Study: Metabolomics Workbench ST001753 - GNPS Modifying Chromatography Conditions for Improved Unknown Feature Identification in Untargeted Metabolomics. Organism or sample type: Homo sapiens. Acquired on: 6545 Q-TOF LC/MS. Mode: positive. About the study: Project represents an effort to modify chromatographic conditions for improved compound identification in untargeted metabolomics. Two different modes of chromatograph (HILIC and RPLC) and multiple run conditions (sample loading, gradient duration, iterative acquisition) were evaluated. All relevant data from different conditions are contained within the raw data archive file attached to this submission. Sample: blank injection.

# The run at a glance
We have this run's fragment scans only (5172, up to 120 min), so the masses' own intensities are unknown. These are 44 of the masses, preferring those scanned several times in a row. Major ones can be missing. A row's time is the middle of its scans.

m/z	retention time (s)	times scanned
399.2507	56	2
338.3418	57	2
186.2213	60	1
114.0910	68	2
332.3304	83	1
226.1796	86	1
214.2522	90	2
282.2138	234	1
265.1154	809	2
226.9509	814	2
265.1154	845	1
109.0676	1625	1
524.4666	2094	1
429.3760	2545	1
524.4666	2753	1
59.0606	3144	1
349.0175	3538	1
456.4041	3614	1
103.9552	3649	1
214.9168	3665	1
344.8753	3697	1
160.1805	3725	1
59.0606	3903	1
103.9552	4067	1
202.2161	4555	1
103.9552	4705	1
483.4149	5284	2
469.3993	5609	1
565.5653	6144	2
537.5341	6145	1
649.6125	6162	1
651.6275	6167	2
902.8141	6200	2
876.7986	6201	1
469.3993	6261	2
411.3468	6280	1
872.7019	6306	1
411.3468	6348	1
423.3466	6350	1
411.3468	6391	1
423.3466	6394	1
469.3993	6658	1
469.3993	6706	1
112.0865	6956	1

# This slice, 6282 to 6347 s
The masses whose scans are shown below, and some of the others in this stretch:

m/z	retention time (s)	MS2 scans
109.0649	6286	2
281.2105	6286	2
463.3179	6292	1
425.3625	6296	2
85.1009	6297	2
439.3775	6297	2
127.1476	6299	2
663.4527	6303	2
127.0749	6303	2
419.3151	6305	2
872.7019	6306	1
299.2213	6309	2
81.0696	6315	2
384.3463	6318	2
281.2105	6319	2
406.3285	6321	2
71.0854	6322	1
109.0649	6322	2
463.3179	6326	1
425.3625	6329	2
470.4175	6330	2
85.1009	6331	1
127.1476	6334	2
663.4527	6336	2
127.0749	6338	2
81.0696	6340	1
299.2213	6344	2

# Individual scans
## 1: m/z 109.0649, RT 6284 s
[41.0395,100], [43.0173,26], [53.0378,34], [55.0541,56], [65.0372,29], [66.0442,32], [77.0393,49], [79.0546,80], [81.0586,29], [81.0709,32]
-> C7H9O+; most likely C7H8O as [M+H]+. No structure assigned.
Fragment ions: m/z 81.0709 C6H9+ (loss of CO); m/z 79.0546 C6H7+ (loss of CH2O); m/z 77.0393 C6H5+ (loss of CH4O); m/z 55.0541 C4H7+ (loss of C3H2O); m/z 53.0378 C4H5+ (loss of C3H4O); m/z 43.0173 C2H3O+ (loss of C5H6); m/z 41.0395 C3H5+ (loss of C4H4O)

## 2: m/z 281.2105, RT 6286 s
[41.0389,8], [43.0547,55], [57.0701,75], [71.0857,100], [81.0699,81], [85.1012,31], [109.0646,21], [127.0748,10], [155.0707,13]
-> The ion is C17H29O3+.
Fragment ions: m/z 155.0707 C8H11O3+ (loss of C9H18); m/z 127.0748 C7H11O2+ (loss of C10H18O); m/z 109.0646 C7H9O+ (loss of C10H20O2); m/z 85.1012 C6H13+ (loss of C11H16O3); m/z 81.0699 C6H9+; m/z 71.0857 C5H11+; m/z 57.0701 C4H9+; m/z 43.0547 C3H7+; m/z 41.0389 C3H5+

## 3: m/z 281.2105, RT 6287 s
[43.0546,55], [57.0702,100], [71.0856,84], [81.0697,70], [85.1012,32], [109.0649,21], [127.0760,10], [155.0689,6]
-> The ion is C17H29O3+.
Fragment ions: m/z 127.0760 C7H11O2+ (loss of C10H18O); m/z 109.0649 C7H9O+ (loss of C10H20O2); m/z 85.1012 C6H13+ (loss of C11H16O3); m/z 81.0697 C6H9+; m/z 71.0856 C5H11+; m/z 57.0702 C4H9+; m/z 43.0546 C3H7+

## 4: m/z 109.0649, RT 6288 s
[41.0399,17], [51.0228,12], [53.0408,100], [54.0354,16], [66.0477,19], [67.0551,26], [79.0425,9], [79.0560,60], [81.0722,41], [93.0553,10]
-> Best ion formula, uncertain: C7H9O+. May be an in-source fragment.

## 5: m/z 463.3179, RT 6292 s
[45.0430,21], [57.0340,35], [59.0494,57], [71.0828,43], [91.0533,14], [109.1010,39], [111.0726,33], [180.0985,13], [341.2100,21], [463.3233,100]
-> Low-mass fragments fit 109.1010 C8H13+, 59.0494 C3H7O+, 57.0340 C3H5O+.

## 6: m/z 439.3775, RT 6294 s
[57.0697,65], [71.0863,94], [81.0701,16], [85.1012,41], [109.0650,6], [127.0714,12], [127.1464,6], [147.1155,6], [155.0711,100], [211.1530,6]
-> C27H51O4+; most likely C27H50O4 as [M+H]+. No structure assigned. Likely class: Fatty Acyls.
Chance of each structure for C27H50O4 [M+H]+: CC(C)CCCCCCCOC(=O)C1CCCCC1C(=O)OCCCCCCC(C)C (in silico): 0.10; CC(C)CCCCCCCCOC(=O)C1CCCCC1C(=O)OCCCCCC(C)C: 0.08; CC(C)CCCCCCCCCOC(=O)C1CCCCC1C(=O)OCCCCC(C)C: 0.07; CC(C)CCCCCCCCCCOC(=O)C1CCCCC1C(=O)OCCCC(C)C: 0.05; CCCCCCCOC(=O)C1CCCCC1C(=O)OCCCCCCCCCC(C)C: 0.03; other: 0.67
Fragment ions: m/z 155.0711 C8H11O3+; m/z 109.0650 C7H9O+; m/z 85.1012 C6H13+; m/z 81.0701 C6H9+; m/z 71.0863 C5H11+; m/z 57.0697 C4H9+

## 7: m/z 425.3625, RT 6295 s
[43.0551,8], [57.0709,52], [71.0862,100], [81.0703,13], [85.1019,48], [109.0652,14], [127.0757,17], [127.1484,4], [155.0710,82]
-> [M+H]+, C26H48O4, CC(C)CCCCCCOC(=O)C1CCCCC1C(=O)OCCCCCCC(C)C, DINCH [level 2].
Fragment ions: m/z 155.0710 C8H11O3+; m/z 127.1484 C9H19+; m/z 127.0757 C7H11O2+; m/z 109.0652 C7H9O+; m/z 85.1019 C6H13+; m/z 81.0703 C6H9+; m/z 71.0862 C5H11+; m/z 57.0709 C4H9+

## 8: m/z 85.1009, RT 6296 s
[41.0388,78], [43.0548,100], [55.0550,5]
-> The ion is C6H13+.
Fragment ions: m/z 55.0550 C4H7+ (loss of C2H6); m/z 43.0548 C3H7+ (loss of C3H6); m/z 41.0388 C3H5+ (loss of C3H8)

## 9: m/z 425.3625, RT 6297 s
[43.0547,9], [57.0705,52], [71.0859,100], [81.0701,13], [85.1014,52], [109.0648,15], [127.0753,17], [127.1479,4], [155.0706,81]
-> Neutral formula C26H48O4 ([M+H]+); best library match DINCH, SMILES CC(C)CCCCCCOC(=O)C1CCCCC1C(=O)OCCCCCCC(C)C.
Fragment ions: m/z 155.0706 C8H11O3+; m/z 127.1479 C9H19+; m/z 127.0753 C7H11O2+; m/z 109.0648 C7H9O+; m/z 85.1014 C6H13+; m/z 81.0701 C6H9+; m/z 71.0859 C5H11+; m/z 57.0705 C4H9+

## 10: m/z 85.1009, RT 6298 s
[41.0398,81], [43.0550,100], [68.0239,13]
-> The ion is C6H13+.
Fragment ions: m/z 43.0550 C3H7+ (loss of C3H6)

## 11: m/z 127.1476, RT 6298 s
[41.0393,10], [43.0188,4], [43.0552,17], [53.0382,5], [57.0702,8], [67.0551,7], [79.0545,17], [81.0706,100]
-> The ion is C9H19+. Some main peaks are unassigned, so the spectrum may be mixed.

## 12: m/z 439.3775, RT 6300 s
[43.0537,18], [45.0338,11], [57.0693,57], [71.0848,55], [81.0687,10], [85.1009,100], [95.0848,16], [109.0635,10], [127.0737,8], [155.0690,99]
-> C27H51O4+; most likely C27H50O4 as [M+H]+. No structure assigned. Likely class: Fatty Acyls.
Chance of each structure for C27H50O4 [M+H]+: CC(C)CCCCCCCOC(=O)C1CCCCC1C(=O)OCCCCCCC(C)C (in silico): 0.10; CC(C)CCCCCCCCOC(=O)C1CCCCC1C(=O)OCCCCCC(C)C: 0.08; CC(C)CCCCCCCCCOC(=O)C1CCCCC1C(=O)OCCCCC(C)C: 0.07; CC(C)CCCCCCCCCCOC(=O)C1CCCCC1C(=O)OCCCC(C)C: 0.05; CCCCCCCOC(=O)C1CCCCC1C(=O)OCCCCCCCCCC(C)C: 0.03; other: 0.67
Fragment ions: m/z 95.0848 C7H11+; m/z 85.1009 C6H13+; m/z 71.0848 C5H11+; m/z 57.0693 C4H9+; m/z 45.0338 C2H5O+; m/z 43.0537 C3H7+

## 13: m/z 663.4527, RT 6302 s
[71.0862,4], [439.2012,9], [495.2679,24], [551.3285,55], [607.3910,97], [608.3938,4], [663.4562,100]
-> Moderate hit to Tris(2,4-di-tert-butylphenyl)phosphate, CC(C)(C)c1ccc(OP(=O)(Oc2ccc(C(C)(C)C)cc2C(C)(C)C)Oc2ccc(C(C)(C)C)cc2C(C)(C)C)c(C(C)(C)C)c1; C42H63O4P as [M+H]+. The formula is firmer than the structure. Compound class: Organic acids and derivatives / Organic phosphoric acids and derivatives.
Fragment ions: m/z 663.4562 C42H64O4P+ (precursor); m/z 607.3910 C38H56O4P+ (loss of C4H8); m/z 551.3285 C34H48O4P+ (loss of C8H16); m/z 495.2679 C30H40O4P+ (loss of C12H24); m/z 439.2012 C26H32O4P+

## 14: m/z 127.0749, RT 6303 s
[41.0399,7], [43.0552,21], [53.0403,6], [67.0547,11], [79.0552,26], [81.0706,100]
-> The ion is C7H11O2+.
Fragment ions: m/z 81.0706 C6H9+ (loss of CH2O2); m/z 79.0552 C6H7+ (loss of CH4O2); m/z 67.0547 C5H7+ (loss of C2H4O2); m/z 43.0552 C3H7+ (loss of C4H4O2)

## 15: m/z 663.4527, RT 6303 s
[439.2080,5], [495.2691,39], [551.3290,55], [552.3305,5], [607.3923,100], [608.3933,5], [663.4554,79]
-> C42H63O4P, [M+H]+: Tris(2,4-di-tert-butylphenyl)phosphate or an isomer (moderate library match). CC(C)(C)c1ccc(OP(=O)(Oc2ccc(C(C)(C)C)cc2C(C)(C)C)Oc2ccc(C(C)(C)C)cc2C(C)(C)C)c(C(C)(C)C)c1. (Organic phosphoric acids and derivatives).
Fragment ions: m/z 663.4554 C42H64O4P+ (precursor); m/z 607.3923 C38H56O4P+ (loss of C4H8); m/z 551.3290 C34H48O4P+ (loss of C8H16); m/z 495.2691 C30H40O4P+ (loss of C12H24)

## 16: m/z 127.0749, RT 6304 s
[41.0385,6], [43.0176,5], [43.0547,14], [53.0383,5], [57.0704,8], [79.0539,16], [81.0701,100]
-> The ion is C7H11O2+.
Fragment ions: m/z 81.0701 C6H9+ (loss of CH2O2); m/z 79.0539 C6H7+ (loss of CH4O2); m/z 57.0704 C4H9+ (loss of C3H2O2); m/z 53.0383 C4H5+ (loss of C3H6O2); m/z 43.0547 C3H7+ (loss of C4H4O2); m/z 43.0176 C2H3O+ (loss of C5H8O); m/z 41.0385 C3H5+ (loss of C4H6O2)

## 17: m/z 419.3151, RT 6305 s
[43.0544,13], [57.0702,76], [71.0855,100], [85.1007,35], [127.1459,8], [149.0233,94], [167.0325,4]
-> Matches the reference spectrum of Bis(3,5,5-trimethylhexyl) phthalate. Formula C26H42O4, ion [M+H]+, structure CC(CCOC(=O)c1ccccc1C(=O)OCCC(C)CC(C)(C)C)CC(C)(C)C. The isomer Diisononyl phthalate (CC(C)CCCCCCOC(=O)c1ccccc1C(=O)OCCCCCCC(C)C) fits about as well.
Fragment ions: m/z 149.0233 C8H5O3+; m/z 85.1007 C6H13+; m/z 71.0855 C5H11+; m/z 57.0702 C4H9+; m/z 43.0544 C3H7+

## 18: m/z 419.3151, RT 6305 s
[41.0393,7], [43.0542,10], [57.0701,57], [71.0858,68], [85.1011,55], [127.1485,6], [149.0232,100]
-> Bis(3,5,5-trimethylhexyl) phthalate, C26H42O4, [M+H]+, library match (level 2). SMILES CC(CCOC(=O)c1ccccc1C(=O)OCCC(C)CC(C)(C)C)CC(C)(C)C The isomer Maxacalcitol (C=C1C(=CC=C2CCCC3(C)C2CCC3C(C)OCCC(C)(C)O)CC(O)CC1O) fits about as well.
Fragment ions: m/z 149.0232 C8H5O3+; m/z 127.1485 C9H19+; m/z 85.1011 C6H13+; m/z 71.0858 C5H11+; m/z 57.0701 C4H9+; m/z 43.0542 C3H7+

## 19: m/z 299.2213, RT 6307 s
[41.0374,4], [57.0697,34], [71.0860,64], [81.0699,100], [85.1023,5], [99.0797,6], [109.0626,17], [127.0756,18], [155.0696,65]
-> C17H31O4+; most likely C17H30O4 as [M+H]+. No structure assigned.
Chance of each structure for C17H30O4 [M+H]+: 2-(7-methyloctoxycarbonyl)cyclohexane-1-carboxylic acid, CC(C)CCCCCCOC(=O)C1CCCCC1C(=O)O (in silico): 0.07; Mono-isononyl-cyclohexane-1,2-dicarboxylate, CCCCC(C)CCCOC(=O)C1CCCCC1C(=O)O: 0.05; other: 0.88
Fragment ions: m/z 155.0696 C8H11O3+ (loss of C9H20O); m/z 127.0756 C7H11O2+ (loss of C10H20O2); m/z 99.0797 C6H11O+; m/z 85.1023 C6H13+; m/z 81.0699 C6H9+; m/z 71.0860 C5H11+; m/z 57.0697 C4H9+

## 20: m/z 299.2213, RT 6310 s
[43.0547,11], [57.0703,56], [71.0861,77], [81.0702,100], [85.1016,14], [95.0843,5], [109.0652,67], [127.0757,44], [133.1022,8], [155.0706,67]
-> C17H31O4+; most likely C17H30O4 as [M+H]+. No structure assigned.
Chance of each structure for C17H30O4 [M+H]+: 2-(7-methyloctoxycarbonyl)cyclohexane-1-carboxylic acid, CC(C)CCCCCCOC(=O)C1CCCCC1C(=O)O (in silico): 0.07; Mono-isononyl-cyclohexane-1,2-dicarboxylate, CCCCC(C)CCCOC(=O)C1CCCCC1C(=O)O: 0.05; other: 0.88
Fragment ions: m/z 155.0706 C8H11O3+ (loss of C9H20O); m/z 133.1022 C10H13+; m/z 127.0757 C7H11O2+ (loss of C10H20O2); m/z 109.0652 C7H9O+ (loss of C10H22O3); m/z 85.1016 C6H13+; m/z 81.0702 C6H9+; m/z 71.0861 C5H11+; m/z 57.0703 C4H9+; m/z 43.0547 C3H7+

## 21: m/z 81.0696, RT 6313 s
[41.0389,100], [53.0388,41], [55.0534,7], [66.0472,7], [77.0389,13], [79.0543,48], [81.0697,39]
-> Best ion formula, uncertain: C6H9+. May be an in-source fragment.
Fragment ions: m/z 81.0697 C6H9+ (precursor); m/z 55.0534 C4H7+ (loss of C2H2); m/z 53.0388 C4H5+ (loss of C2H4); m/z 41.0389 C3H5+ (loss of C3H4)

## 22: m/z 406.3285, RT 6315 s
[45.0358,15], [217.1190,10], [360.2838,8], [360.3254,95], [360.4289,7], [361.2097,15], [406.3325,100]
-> C23H45NNaO3+; most likely C23H45NO3 as [M+Na]+. No structure assigned. Another ion of the same compound would help confirm this.
Fragment ions: m/z 406.3325 C23H45NNaO3+ (precursor); m/z 360.3254 C22H43NNaO+ (loss of CH2O2)

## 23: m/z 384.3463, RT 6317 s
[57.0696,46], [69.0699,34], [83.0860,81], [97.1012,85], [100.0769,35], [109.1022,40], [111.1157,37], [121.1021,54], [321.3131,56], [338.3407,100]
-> C23H46NO3+; most likely C23H45NO3 as [M+H]+. No structure assigned. Likely class: Fatty Acyls.
Fragment ions: m/z 338.3407 C22H44NO+ (loss of CH2O2); m/z 121.1021 C9H13+; m/z 109.1022 C8H13+; m/z 100.0769 C5H10NO+; m/z 97.1012 C7H13+; m/z 83.0860 C6H11+; m/z 69.0699 C5H9+; m/z 57.0696 C4H9+

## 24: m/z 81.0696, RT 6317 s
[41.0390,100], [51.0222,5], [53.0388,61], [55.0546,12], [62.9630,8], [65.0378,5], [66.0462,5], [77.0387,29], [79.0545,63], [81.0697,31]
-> Best ion formula, uncertain: C6H9+. May be an in-source fragment.
Fragment ions: m/z 81.0697 C6H9+ (precursor); m/z 65.0378 C5H5+ (loss of CH4); m/z 55.0546 C4H7+ (loss of C2H2); m/z 53.0388 C4H5+ (loss of C2H4); m/z 51.0222 C4H3+ (loss of C2H6); m/z 41.0390 C3H5+ (loss of C3H4)

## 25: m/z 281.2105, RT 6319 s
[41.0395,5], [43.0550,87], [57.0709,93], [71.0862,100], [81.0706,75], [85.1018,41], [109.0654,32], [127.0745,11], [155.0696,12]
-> The ion is C17H29O3+.
Fragment ions: m/z 155.0696 C8H11O3+ (loss of C9H18); m/z 127.0745 C7H11O2+ (loss of C10H18O); m/z 109.0654 C7H9O+ (loss of C10H20O2); m/z 85.1018 C6H13+ (loss of C11H16O3); m/z 81.0706 C6H9+; m/z 71.0862 C5H11+; m/z 57.0709 C4H9+; m/z 43.0550 C3H7+; m/z 41.0395 C3H5+

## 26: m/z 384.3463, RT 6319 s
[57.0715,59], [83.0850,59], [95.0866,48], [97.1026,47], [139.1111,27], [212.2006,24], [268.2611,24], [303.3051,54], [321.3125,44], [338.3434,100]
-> C23H46NO3+; most likely C23H45NO3 as [M+H]+. No structure assigned.
Chance of each structure for C23H45NO3 [M+H]+: 23-amino-23-oxotricosanoic acid, NC(=O)CCCCCCCCCCCCCCCCCCCCCC(=O)O: 0.20; other: 0.80
Fragment ions: m/z 338.3434 C22H44NO+ (loss of CH2O2); m/z 303.3051 C22H39+; m/z 212.2006 C13H26NO+ (loss of C10H20O2); m/z 139.1111 C9H15O+; m/z 95.0866 C7H11+; m/z 83.0850 C6H11+

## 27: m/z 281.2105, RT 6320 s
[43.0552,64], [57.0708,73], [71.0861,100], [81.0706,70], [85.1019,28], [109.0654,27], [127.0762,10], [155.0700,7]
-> The ion is C17H29O3+.
Fragment ions: m/z 155.0700 C8H11O3+ (loss of C9H18); m/z 127.0762 C7H11O2+ (loss of C10H18O); m/z 109.0654 C7H9O+ (loss of C10H20O2); m/z 85.1019 C6H13+ (loss of C11H16O3); m/z 81.0706 C6H9+; m/z 71.0861 C5H11+; m/z 57.0708 C4H9+; m/z 43.0552 C3H7+

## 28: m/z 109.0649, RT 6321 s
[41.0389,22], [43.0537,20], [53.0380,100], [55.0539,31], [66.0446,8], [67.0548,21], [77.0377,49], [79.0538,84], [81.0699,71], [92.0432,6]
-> C7H9O+; most likely C7H8O as [M+H]+. No structure assigned.
Fragment ions: m/z 81.0699 C6H9+ (loss of CO); m/z 79.0538 C6H7+ (loss of CH2O); m/z 77.0377 C6H5+ (loss of CH4O); m/z 67.0548 C5H7+ (loss of C2H2O); m/z 55.0539 C4H7+ (loss of C3H2O); m/z 53.0380 C4H5+ (loss of C3H4O); m/z 43.0537 C3H7+ (loss of C4H2O); m/z 41.0389 C3H5+ (loss of C4H4O)

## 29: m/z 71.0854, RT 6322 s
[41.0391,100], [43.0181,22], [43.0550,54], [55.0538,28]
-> The ion is C5H11+. May be an in-source fragment.
Fragment ions: m/z 55.0538 C4H7+ (loss of CH4); m/z 43.0550 C3H7+ (loss of C2H4); m/z 41.0391 C3H5+ (loss of C2H6)

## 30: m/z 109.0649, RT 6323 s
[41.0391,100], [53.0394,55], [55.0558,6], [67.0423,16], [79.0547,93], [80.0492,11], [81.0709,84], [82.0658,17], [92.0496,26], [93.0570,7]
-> C7H9O+; most likely C7H8O as [M+H]+. No structure assigned.
Fragment ions: m/z 81.0709 C6H9+ (loss of CO); m/z 79.0547 C6H7+ (loss of CH2O); m/z 53.0394 C4H5+ (loss of C3H4O); m/z 41.0391 C3H5+ (loss of C4H4O)

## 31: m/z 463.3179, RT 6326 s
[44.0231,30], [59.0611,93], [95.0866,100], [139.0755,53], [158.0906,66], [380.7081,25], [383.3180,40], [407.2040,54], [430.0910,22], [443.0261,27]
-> The ion is C26H48KO4+. Another ion of the same compound would help confirm this.

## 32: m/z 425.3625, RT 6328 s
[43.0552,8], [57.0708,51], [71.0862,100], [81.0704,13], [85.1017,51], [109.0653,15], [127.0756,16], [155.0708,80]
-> Neutral formula C26H48O4 ([M+H]+); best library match DINCH, SMILES CC(C)CCCCCCOC(=O)C1CCCCC1C(=O)OCCCCCCC(C)C.
Fragment ions: m/z 155.0708 C8H11O3+; m/z 127.0756 C7H11O2+; m/z 109.0653 C7H9O+; m/z 85.1017 C6H13+; m/z 81.0704 C6H9+; m/z 71.0862 C5H11+; m/z 57.0708 C4H9+

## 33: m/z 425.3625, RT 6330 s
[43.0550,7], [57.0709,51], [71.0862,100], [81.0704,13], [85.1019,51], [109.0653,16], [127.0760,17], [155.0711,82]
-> C26H48O4, seen as [M+H]+. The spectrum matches DINCH, CC(C)CCCCCCOC(=O)C1CCCCC1C(=O)OCCCCCCC(C)C (MSI level 2).
Fragment ions: m/z 155.0711 C8H11O3+; m/z 127.0760 C7H11O2+; m/z 109.0653 C7H9O+; m/z 85.1019 C6H13+; m/z 81.0704 C6H9+; m/z 71.0862 C5H11+; m/z 57.0709 C4H9+

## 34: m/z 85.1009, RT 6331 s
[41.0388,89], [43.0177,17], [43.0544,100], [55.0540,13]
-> The ion is C6H13+.
Fragment ions: m/z 55.0540 C4H7+ (loss of C2H6); m/z 43.0544 C3H7+ (loss of C3H6); m/z 41.0388 C3H5+ (loss of C3H8)

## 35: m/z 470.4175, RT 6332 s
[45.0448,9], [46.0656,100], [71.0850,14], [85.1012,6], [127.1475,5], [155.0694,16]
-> Tentative formulas, best first: C28H56NO4+ 0.53. Assuming C28H56NO4+: peaks explained: 155.0694 C8H11O3+, 127.1475 C9H19+, 85.1012 C6H13+, 71.0850 C5H11+, 46.0656 C2H8N+.

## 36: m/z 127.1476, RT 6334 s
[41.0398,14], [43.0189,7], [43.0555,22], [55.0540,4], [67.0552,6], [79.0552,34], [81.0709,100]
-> Best ion formula, uncertain: C9H19+. This spectrum alone may not be enough to confirm it. Some main peaks are unassigned, so the spectrum may be mixed.

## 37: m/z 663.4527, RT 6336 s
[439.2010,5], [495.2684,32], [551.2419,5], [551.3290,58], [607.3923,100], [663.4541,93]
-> [M+H]+ of C42H63O4P, probably Tris(2,4-di-tert-butylphenyl)phosphate, CC(C)(C)c1ccc(OP(=O)(Oc2ccc(C(C)(C)C)cc2C(C)(C)C)Oc2ccc(C(C)(C)C)cc2C(C)(C)C)c(C(C)(C)C)c1. Likely class: Organic phosphoric acids and derivatives.
Chance of each structure for C42H63O4P [M+H]+: Tris(2,4-di-tert-butylphenyl)phosphate, CC(C)(C)c1ccc(OP(=O)(Oc2ccc(C(C)(C)C)cc2C(C)(C)C)Oc2ccc(C(C)(C)C)cc2C(C)(C)C)c(C(C)(C)C)c1: 0.76; other: 0.24
Fragment ions: m/z 663.4541 C42H64O4P+ (precursor); m/z 607.3923 C38H56O4P+ (loss of C4H8); m/z 551.3290 C34H48O4P+ (loss of C8H16); m/z 495.2684 C30H40O4P+ (loss of C12H24); m/z 439.2010 C26H32O4P+

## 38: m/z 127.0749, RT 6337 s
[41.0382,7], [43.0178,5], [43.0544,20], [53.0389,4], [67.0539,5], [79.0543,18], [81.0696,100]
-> The ion is C7H11O2+.
Fragment ions: m/z 81.0696 C6H9+ (loss of CH2O2); m/z 79.0543 C6H7+ (loss of CH4O2); m/z 67.0539 C5H7+ (loss of C2H4O2); m/z 53.0389 C4H5+ (loss of C3H6O2); m/z 43.0544 C3H7+ (loss of C4H4O2); m/z 43.0178 C2H3O+ (loss of C5H8O); m/z 41.0382 C3H5+ (loss of C4H6O2)

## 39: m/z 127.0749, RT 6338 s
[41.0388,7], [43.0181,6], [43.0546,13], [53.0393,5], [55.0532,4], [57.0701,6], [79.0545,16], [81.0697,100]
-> The ion is C7H11O2+.
Fragment ions: m/z 81.0697 C6H9+ (loss of CH2O2); m/z 79.0545 C6H7+ (loss of CH4O2); m/z 57.0701 C4H9+ (loss of C3H2O2); m/z 55.0532 C4H7+ (loss of C3H4O2); m/z 53.0393 C4H5+ (loss of C3H6O2); m/z 43.0546 C3H7+ (loss of C4H4O2); m/z 43.0181 C2H3O+ (loss of C5H8O); m/z 41.0388 C3H5+ (loss of C4H6O2)

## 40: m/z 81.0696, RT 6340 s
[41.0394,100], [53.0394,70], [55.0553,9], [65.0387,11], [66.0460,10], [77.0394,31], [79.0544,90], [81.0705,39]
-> Best ion formula, uncertain: C6H9+.
Fragment ions: m/z 81.0705 C6H9+ (precursor); m/z 65.0387 C5H5+ (loss of CH4); m/z 55.0553 C4H7+ (loss of C2H2); m/z 53.0394 C4H5+ (loss of C2H4); m/z 41.0394 C3H5+ (loss of C3H4)

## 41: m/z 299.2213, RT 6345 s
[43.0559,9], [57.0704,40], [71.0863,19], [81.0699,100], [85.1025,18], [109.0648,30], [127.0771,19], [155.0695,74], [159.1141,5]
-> C17H31O4+; most likely C17H30O4 as [M+H]+. No structure assigned.
Chance of each structure for C17H30O4 [M+H]+: 2-(7-methyloctoxycarbonyl)cyclohexane-1-carboxylic acid, CC(C)CCCCCCOC(=O)C1CCCCC1C(=O)O (in silico): 0.07; Mono-isononyl-cyclohexane-1,2-dicarboxylate, CCCCC(C)CCCOC(=O)C1CCCCC1C(=O)O: 0.05; other: 0.88
Fragment ions: m/z 155.0695 C8H11O3+ (loss of C9H20O); m/z 109.0648 C7H9O+ (loss of C10H22O3); m/z 81.0699 C6H9+; m/z 71.0863 C5H11+; m/z 57.0704 C4H9+

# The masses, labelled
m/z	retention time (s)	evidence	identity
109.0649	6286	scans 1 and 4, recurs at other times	probably C7H8O [M+H]+ (perhaps background, or a peak's tail)
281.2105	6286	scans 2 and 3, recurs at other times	C17H29O3+ (perhaps background, or a peak's tail)
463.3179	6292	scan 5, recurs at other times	no label (perhaps background, or a peak's tail)
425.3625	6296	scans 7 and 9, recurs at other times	putatively DINCH, C26H48O4 [M+H]+, usually a lab contaminant (perhaps background, or a peak's tail)
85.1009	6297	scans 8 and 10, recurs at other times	C6H13+ (perhaps background, or a peak's tail)
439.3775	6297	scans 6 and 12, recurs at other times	probably C27H50O4 [M+H]+ (perhaps background, or a peak's tail)
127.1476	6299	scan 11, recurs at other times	probably C9H19+ (the spectrum may be mixed) (perhaps background, or a peak's tail)
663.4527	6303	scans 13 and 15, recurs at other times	tentatively Tris(2,4-di-tert-butylphenyl)phosphate or an isomer, C42H63O4P [M+H]+, usually a lab contaminant (perhaps background, or a peak's tail)
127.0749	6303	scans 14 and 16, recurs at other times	C7H11O2+ (perhaps background, or a peak's tail)
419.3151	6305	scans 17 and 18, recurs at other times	putatively Bis(3,5,5-trimethylhexyl) phthalate or an isomer, C26H42O4 [M+H]+, usually a lab contaminant (perhaps background, or a peak's tail)
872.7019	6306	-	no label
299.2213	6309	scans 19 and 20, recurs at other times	probably C17H30O4 [M+H]+ (perhaps background, or a peak's tail)
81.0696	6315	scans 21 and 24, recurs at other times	tentatively C6H9+ (perhaps background, or a peak's tail)
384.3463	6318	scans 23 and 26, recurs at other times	probably C23H45NO3 [M+H]+ (perhaps background, or a peak's tail)
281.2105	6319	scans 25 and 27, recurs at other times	C17H29O3+ (perhaps background, or a peak's tail)
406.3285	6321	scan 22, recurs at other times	probably C23H45NO3 [M+Na]+ (perhaps background, or a peak's tail)
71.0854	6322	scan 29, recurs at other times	probably C5H11+ (perhaps background, or a peak's tail)
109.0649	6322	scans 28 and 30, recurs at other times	probably C7H8O [M+H]+ (perhaps background, or a peak's tail)
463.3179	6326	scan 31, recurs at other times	probably C26H48KO4+ (perhaps background, or a peak's tail)
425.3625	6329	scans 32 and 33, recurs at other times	putatively DINCH, C26H48O4 [M+H]+, usually a lab contaminant (perhaps background, or a peak's tail)
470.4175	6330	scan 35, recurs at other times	no label (perhaps background, or a peak's tail)
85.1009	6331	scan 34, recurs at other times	C6H13+ (perhaps background, or a peak's tail)
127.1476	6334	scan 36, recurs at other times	tentatively C9H19+ (the spectrum may be mixed) (perhaps background, or a peak's tail)
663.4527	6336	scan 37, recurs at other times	likely Tris(2,4-di-tert-butylphenyl)phosphate, C42H63O4P [M+H]+, usually a lab contaminant (perhaps background, or a peak's tail)
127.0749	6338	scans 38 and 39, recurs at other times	C7H11O2+ (perhaps background, or a peak's tail)
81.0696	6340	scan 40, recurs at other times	tentatively C6H9+ (perhaps background, or a peak's tail)
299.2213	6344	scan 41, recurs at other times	probably C17H30O4 [M+H]+ (perhaps background, or a peak's tail)